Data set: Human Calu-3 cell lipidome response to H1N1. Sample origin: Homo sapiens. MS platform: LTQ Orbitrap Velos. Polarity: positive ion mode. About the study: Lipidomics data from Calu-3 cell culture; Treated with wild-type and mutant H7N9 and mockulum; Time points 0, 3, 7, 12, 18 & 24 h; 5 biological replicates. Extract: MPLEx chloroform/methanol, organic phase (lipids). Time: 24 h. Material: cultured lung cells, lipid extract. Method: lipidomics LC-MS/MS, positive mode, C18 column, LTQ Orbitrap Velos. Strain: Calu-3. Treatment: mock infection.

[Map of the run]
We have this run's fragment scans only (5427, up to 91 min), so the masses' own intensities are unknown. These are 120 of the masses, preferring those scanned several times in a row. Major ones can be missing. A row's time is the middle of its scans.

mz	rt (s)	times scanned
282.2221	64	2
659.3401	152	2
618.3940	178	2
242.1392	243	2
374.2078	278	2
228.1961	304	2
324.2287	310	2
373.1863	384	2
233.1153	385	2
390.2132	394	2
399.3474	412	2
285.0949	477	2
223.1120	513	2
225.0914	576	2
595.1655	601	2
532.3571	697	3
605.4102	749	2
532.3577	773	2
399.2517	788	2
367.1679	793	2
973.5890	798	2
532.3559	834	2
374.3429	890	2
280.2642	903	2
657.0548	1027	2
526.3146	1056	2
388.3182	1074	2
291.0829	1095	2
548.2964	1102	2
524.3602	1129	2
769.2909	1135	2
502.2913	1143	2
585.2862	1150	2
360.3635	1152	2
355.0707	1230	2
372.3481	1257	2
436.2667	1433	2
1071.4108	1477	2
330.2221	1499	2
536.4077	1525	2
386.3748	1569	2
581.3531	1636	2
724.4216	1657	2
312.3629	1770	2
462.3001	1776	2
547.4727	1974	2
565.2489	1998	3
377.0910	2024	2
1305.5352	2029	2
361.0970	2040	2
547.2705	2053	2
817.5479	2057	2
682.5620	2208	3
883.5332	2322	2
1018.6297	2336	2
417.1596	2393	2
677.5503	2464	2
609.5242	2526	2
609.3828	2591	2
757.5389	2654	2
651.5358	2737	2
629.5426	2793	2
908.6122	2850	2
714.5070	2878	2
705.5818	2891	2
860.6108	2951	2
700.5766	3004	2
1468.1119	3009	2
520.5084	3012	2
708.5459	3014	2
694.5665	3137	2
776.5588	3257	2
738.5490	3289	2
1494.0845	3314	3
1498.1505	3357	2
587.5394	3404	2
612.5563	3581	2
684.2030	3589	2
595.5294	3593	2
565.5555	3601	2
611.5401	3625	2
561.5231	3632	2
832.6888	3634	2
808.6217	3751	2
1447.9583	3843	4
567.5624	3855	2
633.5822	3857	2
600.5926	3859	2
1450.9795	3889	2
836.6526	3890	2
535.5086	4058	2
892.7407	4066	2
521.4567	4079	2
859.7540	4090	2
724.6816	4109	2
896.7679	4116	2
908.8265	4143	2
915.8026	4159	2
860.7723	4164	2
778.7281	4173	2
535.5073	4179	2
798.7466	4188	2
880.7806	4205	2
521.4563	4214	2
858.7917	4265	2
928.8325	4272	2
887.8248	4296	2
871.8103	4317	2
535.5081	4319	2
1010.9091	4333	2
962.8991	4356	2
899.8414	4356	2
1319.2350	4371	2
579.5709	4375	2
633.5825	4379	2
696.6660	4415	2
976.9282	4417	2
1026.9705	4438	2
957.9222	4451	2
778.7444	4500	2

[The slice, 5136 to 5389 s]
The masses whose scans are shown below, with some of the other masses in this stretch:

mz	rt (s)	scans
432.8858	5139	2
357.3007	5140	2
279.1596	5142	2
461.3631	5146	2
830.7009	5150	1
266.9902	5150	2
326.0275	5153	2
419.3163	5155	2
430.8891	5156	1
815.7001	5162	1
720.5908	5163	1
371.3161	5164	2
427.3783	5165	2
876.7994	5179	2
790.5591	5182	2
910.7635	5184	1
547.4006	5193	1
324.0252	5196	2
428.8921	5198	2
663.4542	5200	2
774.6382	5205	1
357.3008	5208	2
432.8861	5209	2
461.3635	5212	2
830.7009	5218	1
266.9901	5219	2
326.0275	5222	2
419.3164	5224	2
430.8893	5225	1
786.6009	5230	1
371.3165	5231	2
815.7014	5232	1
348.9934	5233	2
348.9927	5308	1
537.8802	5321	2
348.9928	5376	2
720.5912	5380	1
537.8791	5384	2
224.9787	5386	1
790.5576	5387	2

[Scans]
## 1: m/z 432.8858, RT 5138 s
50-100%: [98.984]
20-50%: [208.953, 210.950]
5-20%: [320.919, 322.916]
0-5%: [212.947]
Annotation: Reads as inorganic or metal-containing ion. Estimated probability 0.80.

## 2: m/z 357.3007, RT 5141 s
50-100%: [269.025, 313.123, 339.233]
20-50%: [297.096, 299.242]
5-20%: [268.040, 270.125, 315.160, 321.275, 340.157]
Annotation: Best ion formula, uncertain: C21H41O4+. This scan alone may not settle the call.

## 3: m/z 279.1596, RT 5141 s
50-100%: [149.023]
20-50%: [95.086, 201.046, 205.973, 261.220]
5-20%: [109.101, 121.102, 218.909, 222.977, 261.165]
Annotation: C16H23O4+; most likely C16H22O4 as [M+H]+. No structure assigned.

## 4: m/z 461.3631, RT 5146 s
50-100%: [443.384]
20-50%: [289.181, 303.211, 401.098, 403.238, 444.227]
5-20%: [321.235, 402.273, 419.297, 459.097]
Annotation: Best ion formula, uncertain: C29H49O4+. This scan alone may not settle the call. Some main peaks are unassigned, so the spectrum may be mixed.

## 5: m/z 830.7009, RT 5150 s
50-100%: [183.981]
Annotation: Best ion formula, uncertain: C48H97NO7P+. This scan alone may not settle the call.

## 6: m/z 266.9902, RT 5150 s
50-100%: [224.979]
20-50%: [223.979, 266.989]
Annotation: Reads as inorganic or metal-containing ion. Estimated probability 0.80.

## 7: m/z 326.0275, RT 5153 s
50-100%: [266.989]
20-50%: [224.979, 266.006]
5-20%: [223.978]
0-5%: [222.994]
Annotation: Reads as inorganic or metal-containing ion. This scan alone may not settle the call. Estimated probability 0.78.

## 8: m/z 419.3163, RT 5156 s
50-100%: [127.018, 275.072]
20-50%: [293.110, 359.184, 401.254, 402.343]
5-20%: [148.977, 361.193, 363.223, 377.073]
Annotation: Best ion formula, uncertain: C26H43O4+. Some main peaks are unassigned, so the spectrum may be mixed.

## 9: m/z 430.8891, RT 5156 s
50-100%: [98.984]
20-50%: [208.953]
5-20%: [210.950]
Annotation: Reads as inorganic or metal-containing ion. Estimated probability 0.80.

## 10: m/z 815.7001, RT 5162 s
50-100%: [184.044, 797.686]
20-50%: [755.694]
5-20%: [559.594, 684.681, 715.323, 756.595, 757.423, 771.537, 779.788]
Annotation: A weak lead: SM 42:1;O2, C47H95N2O6P, [M+H]+. This scan alone may not settle the call. Estimated probability 0.69.
Peaks: 797.686: C47H94N2O5P+ (loss of H2O); 559.594: C38H75N2+

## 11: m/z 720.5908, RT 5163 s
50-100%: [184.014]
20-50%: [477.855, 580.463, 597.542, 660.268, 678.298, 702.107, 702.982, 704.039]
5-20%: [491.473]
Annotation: Best ion formula, uncertain: C40H83NO7P+. This scan alone may not settle the call.

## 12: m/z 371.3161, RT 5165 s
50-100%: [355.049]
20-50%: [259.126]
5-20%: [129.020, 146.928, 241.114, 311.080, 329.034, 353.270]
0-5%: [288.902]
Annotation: Ion formula C22H43O4+; adduct and structure open. This scan alone may not settle the call. Some main peaks are unassigned, so the spectrum may be mixed.

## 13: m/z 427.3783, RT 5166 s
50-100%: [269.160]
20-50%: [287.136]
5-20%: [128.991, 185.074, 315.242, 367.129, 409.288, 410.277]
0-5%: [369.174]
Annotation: Ion formula C26H51O4+; adduct and structure open. This scan alone may not settle the call. Some main peaks are unassigned, so the spectrum may be mixed.

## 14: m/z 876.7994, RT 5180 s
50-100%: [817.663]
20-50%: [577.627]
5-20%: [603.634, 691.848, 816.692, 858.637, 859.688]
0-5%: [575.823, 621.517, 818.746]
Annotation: Ion formula C55H106NO6+; adduct and structure open. This scan alone may not settle the call. Some main peaks are unassigned, so the spectrum may be mixed.

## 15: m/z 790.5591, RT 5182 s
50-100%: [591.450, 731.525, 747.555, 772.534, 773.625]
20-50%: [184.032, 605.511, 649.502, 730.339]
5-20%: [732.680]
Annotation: C42H81NO10P+; most likely C42H80NO10P as [M+H]+. No structure assigned. Estimated probability 0.87. Likely class: Glycerophospholipids. This scan alone may not settle the call.
Peaks: 747.555: C41H80O9P+ (loss of HNCO); 731.525: C40H76O9P+ (loss of C2H5NO); 649.502: C39H69O7+; 605.511: C38H69O5+ (loss of C4H12NO5P)

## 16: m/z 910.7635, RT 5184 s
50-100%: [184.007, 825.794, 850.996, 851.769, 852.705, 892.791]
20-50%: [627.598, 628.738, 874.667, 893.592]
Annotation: Best ion formula, uncertain: C54H105NO7P+.

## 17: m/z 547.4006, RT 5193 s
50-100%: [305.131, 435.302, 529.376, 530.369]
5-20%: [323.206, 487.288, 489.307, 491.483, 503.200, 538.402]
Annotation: Ion formula C33H55O6+; adduct and structure open. This scan alone may not settle the call. Some main peaks are unassigned, so the spectrum may be mixed.

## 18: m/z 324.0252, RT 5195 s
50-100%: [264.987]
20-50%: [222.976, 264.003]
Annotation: Tentative formulas, best first: C8H16KNO8P+, score 0.17. Neutral losses: C2H4O2 to 264.003.

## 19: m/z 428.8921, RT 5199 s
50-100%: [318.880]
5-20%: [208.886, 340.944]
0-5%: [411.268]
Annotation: Likely Tris(1,3-dichloro-2-propyl) phosphate, O=P(OC(CCl)CCl)(OC(CCl)CCl)OC(CCl)CCl (C9H15Cl6O4P, [M+H]+). Estimated probability 0.75. Likely class: Organic phosphoric acids and derivatives. This scan alone may not settle the call.
Ranked candidates for C9H15Cl6O4P [M+H]+: Tris(1,3-dichloro-2-propyl) phosphate, O=P(OC(CCl)CCl)(OC(CCl)CCl)OC(CCl)CCl: 75%; none of these: 25%
Peaks: 340.944: C9H14Cl4O3P+; 318.880: C7H9Cl6O+ (loss of C2H7O3P)

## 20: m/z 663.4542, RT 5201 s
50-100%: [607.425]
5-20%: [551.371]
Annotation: Likely Tris(2,4-di-tert-butylphenyl)phosphate, CC(C)(C)c1ccc(OP(=O)(Oc2ccc(C(C)(C)C)cc2C(C)(C)C)Oc2ccc(C(C)(C)C)cc2C(C)(C)C)c(C(C)(C)C)c1 (C42H63O4P, [M+H]+). This scan alone may not settle the call. Estimated probability 0.74.
Ranked candidates for C42H63O4P [M+H]+: Tris(2,4-di-tert-butylphenyl)phosphate, CC(C)(C)c1ccc(OP(=O)(Oc2ccc(C(C)(C)C)cc2C(C)(C)C)Oc2ccc(C(C)(C)C)cc2C(C)(C)C)c(C(C)(C)C)c1: 74%; tris(3,5-ditert-butylphenyl) phosphate, CC(C)(C)c1cc(OP(=O)(Oc2cc(C(C)(C)C)cc(C(C)(C)C)c2)Oc2cc(C(C)(C)C)cc(C(C)(C)C)c2)cc(C(C)(C)C)c1: 4%; none of these: 22%
Peaks: 607.425: C39H60O3P+ (loss of C3H4O)

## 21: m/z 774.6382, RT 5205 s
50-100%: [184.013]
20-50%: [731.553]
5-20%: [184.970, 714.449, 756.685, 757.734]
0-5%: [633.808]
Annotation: Best ion formula, uncertain: C44H89NO7P+. Estimated probability 0.53.

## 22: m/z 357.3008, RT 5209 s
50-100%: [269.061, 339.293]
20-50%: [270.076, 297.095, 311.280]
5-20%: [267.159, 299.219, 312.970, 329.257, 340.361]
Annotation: Best ion formula, uncertain: C21H41O4+.

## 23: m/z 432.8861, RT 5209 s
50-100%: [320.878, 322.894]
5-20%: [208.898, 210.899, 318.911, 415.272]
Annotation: Reads as inorganic or metal-containing ion. This scan alone may not settle the call. Estimated probability 0.76.

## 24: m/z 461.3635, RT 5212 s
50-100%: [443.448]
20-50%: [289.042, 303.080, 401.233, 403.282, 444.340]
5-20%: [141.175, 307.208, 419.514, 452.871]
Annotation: Best ion formula, uncertain: C29H49O4+. This scan alone may not settle the call.

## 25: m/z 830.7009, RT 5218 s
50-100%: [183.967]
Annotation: Best ion formula, uncertain: C48H97NO7P+. This scan alone may not settle the call. Some main peaks are unassigned, so the spectrum may be mixed.

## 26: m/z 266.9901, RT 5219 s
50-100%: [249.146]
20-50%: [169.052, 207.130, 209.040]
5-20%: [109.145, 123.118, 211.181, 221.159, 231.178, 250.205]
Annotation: Reads as inorganic or metal-containing ion. This scan alone may not settle the call. Estimated probability 0.78.

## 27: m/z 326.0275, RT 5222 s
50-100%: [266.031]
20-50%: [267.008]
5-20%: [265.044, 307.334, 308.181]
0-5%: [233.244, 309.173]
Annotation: Reads as inorganic or metal-containing ion. This scan alone may not settle the call. Estimated probability 0.78.

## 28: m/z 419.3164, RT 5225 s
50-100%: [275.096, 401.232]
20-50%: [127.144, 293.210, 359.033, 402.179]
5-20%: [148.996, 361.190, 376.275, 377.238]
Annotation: Best ion formula, uncertain: C26H43O4+. Some main peaks are unassigned, so the spectrum may be mixed.

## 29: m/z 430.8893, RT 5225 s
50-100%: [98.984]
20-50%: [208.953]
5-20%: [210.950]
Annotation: Reads as inorganic or metal-containing ion. Estimated probability 0.80.

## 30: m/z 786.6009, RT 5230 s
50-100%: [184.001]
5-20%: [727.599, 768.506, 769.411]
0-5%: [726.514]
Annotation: Best ion formula, uncertain: C44H85NO8P+. Estimated probability 0.57.
Peaks: 727.599: C43H84O6P+ (loss of CHNO2); 184.001: C3H7NO6P+

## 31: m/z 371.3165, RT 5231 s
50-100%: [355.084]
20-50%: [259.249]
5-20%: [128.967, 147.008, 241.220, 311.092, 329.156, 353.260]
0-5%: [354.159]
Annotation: Ion formula C22H43O4+; adduct and structure open. This scan alone may not settle the call. Some main peaks are unassigned, so the spectrum may be mixed.

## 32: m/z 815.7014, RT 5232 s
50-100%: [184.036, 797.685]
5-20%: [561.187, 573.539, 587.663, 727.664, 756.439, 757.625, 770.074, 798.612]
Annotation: Best ion formula, uncertain: C47H96N2O6P+.

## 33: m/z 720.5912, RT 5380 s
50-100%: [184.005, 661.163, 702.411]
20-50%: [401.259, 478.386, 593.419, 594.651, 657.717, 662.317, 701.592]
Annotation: Best ion formula, uncertain: C40H83NO7P+. This scan alone may not settle the call.

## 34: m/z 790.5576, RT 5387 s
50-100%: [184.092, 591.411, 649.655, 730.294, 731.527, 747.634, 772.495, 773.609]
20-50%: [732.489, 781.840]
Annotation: Ion formula C42H81NO10P+; adduct and structure open. This scan alone may not settle the call.

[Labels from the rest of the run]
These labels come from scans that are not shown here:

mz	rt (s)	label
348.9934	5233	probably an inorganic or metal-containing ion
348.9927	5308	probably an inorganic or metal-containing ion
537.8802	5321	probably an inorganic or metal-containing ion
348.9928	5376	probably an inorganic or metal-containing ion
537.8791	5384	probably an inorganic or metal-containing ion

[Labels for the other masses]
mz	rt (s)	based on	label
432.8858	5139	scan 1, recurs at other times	probably an inorganic or metal-containing ion (perhaps background, or a peak's tail)
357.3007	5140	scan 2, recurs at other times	tentatively C21H41O4+ (perhaps background, or a peak's tail)
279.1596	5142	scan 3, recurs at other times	probably C16H22O4 [M+H]+ (perhaps background, or a peak's tail)
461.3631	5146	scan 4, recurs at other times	tentatively C29H49O4+ (the spectrum may be mixed) (perhaps background, or a peak's tail)
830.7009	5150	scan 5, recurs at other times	tentatively C48H97NO7P+ (perhaps background, or a peak's tail)
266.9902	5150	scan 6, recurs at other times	probably an inorganic or metal-containing ion (perhaps background, or a peak's tail)
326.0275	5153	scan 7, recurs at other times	probably an inorganic or metal-containing ion (perhaps background, or a peak's tail)
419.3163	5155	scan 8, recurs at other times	tentatively C26H43O4+ (the spectrum may be mixed) (perhaps background, or a peak's tail)
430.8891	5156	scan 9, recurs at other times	probably an inorganic or metal-containing ion (perhaps background, or a peak's tail)
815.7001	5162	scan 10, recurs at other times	tentatively SM 42:1;O2, C47H95N2O6P [M+H]+ (perhaps background, or a peak's tail)
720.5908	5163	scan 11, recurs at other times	tentatively C40H83NO7P+ (perhaps background, or a peak's tail)
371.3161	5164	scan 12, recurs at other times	probably C22H43O4+ (the spectrum may be mixed) (perhaps background, or a peak's tail)
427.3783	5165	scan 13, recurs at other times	probably C26H51O4+ (the spectrum may be mixed) (perhaps background, or a peak's tail)
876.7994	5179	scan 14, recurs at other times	probably C55H106NO6+ (the spectrum may be mixed) (perhaps background, or a peak's tail)
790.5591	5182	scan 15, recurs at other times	probably C42H80NO10P [M+H]+ (perhaps background, or a peak's tail)
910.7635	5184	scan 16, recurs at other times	tentatively C54H105NO7P+ (perhaps background, or a peak's tail)
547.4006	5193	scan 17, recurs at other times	probably C33H55O6+ (the spectrum may be mixed) (perhaps background, or a peak's tail)
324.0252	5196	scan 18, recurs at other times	no label (perhaps background, or a peak's tail)
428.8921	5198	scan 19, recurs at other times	likely Tris(1,3-dichloro-2-propyl) phosphate, C9H15Cl6O4P [M+H]+, usually a lab contaminant (perhaps background, or a peak's tail)
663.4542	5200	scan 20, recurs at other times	likely Tris(2,4-di-tert-butylphenyl)phosphate, C42H63O4P [M+H]+, usually a lab contaminant (perhaps background, or a peak's tail)
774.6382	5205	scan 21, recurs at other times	tentatively C44H89NO7P+ (perhaps background, or a peak's tail)
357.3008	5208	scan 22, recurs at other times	tentatively C21H41O4+ (perhaps background, or a peak's tail)
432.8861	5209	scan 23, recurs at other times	probably an inorganic or metal-containing ion (perhaps background, or a peak's tail)
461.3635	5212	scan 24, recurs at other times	tentatively C29H49O4+ (perhaps background, or a peak's tail)
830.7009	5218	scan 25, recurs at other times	tentatively C48H97NO7P+ (the spectrum may be mixed) (perhaps background, or a peak's tail)
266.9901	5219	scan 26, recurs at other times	probably an inorganic or metal-containing ion (perhaps background, or a peak's tail)
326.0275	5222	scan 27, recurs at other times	probably an inorganic or metal-containing ion (perhaps background, or a peak's tail)
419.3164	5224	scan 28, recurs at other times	tentatively C26H43O4+ (the spectrum may be mixed) (perhaps background, or a peak's tail)
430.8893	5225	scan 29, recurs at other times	probably an inorganic or metal-containing ion (perhaps background, or a peak's tail)
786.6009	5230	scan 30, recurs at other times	tentatively C44H85NO8P+ (perhaps background, or a peak's tail)
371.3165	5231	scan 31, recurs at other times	probably C22H43O4+ (the spectrum may be mixed) (perhaps background, or a peak's tail)
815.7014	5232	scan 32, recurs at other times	tentatively C47H96N2O6P+ (perhaps background, or a peak's tail)
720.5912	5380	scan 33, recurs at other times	tentatively C40H83NO7P+ (perhaps background, or a peak's tail)
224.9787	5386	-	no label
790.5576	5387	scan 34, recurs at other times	probably C42H81NO10P+ (perhaps background, or a peak's tail)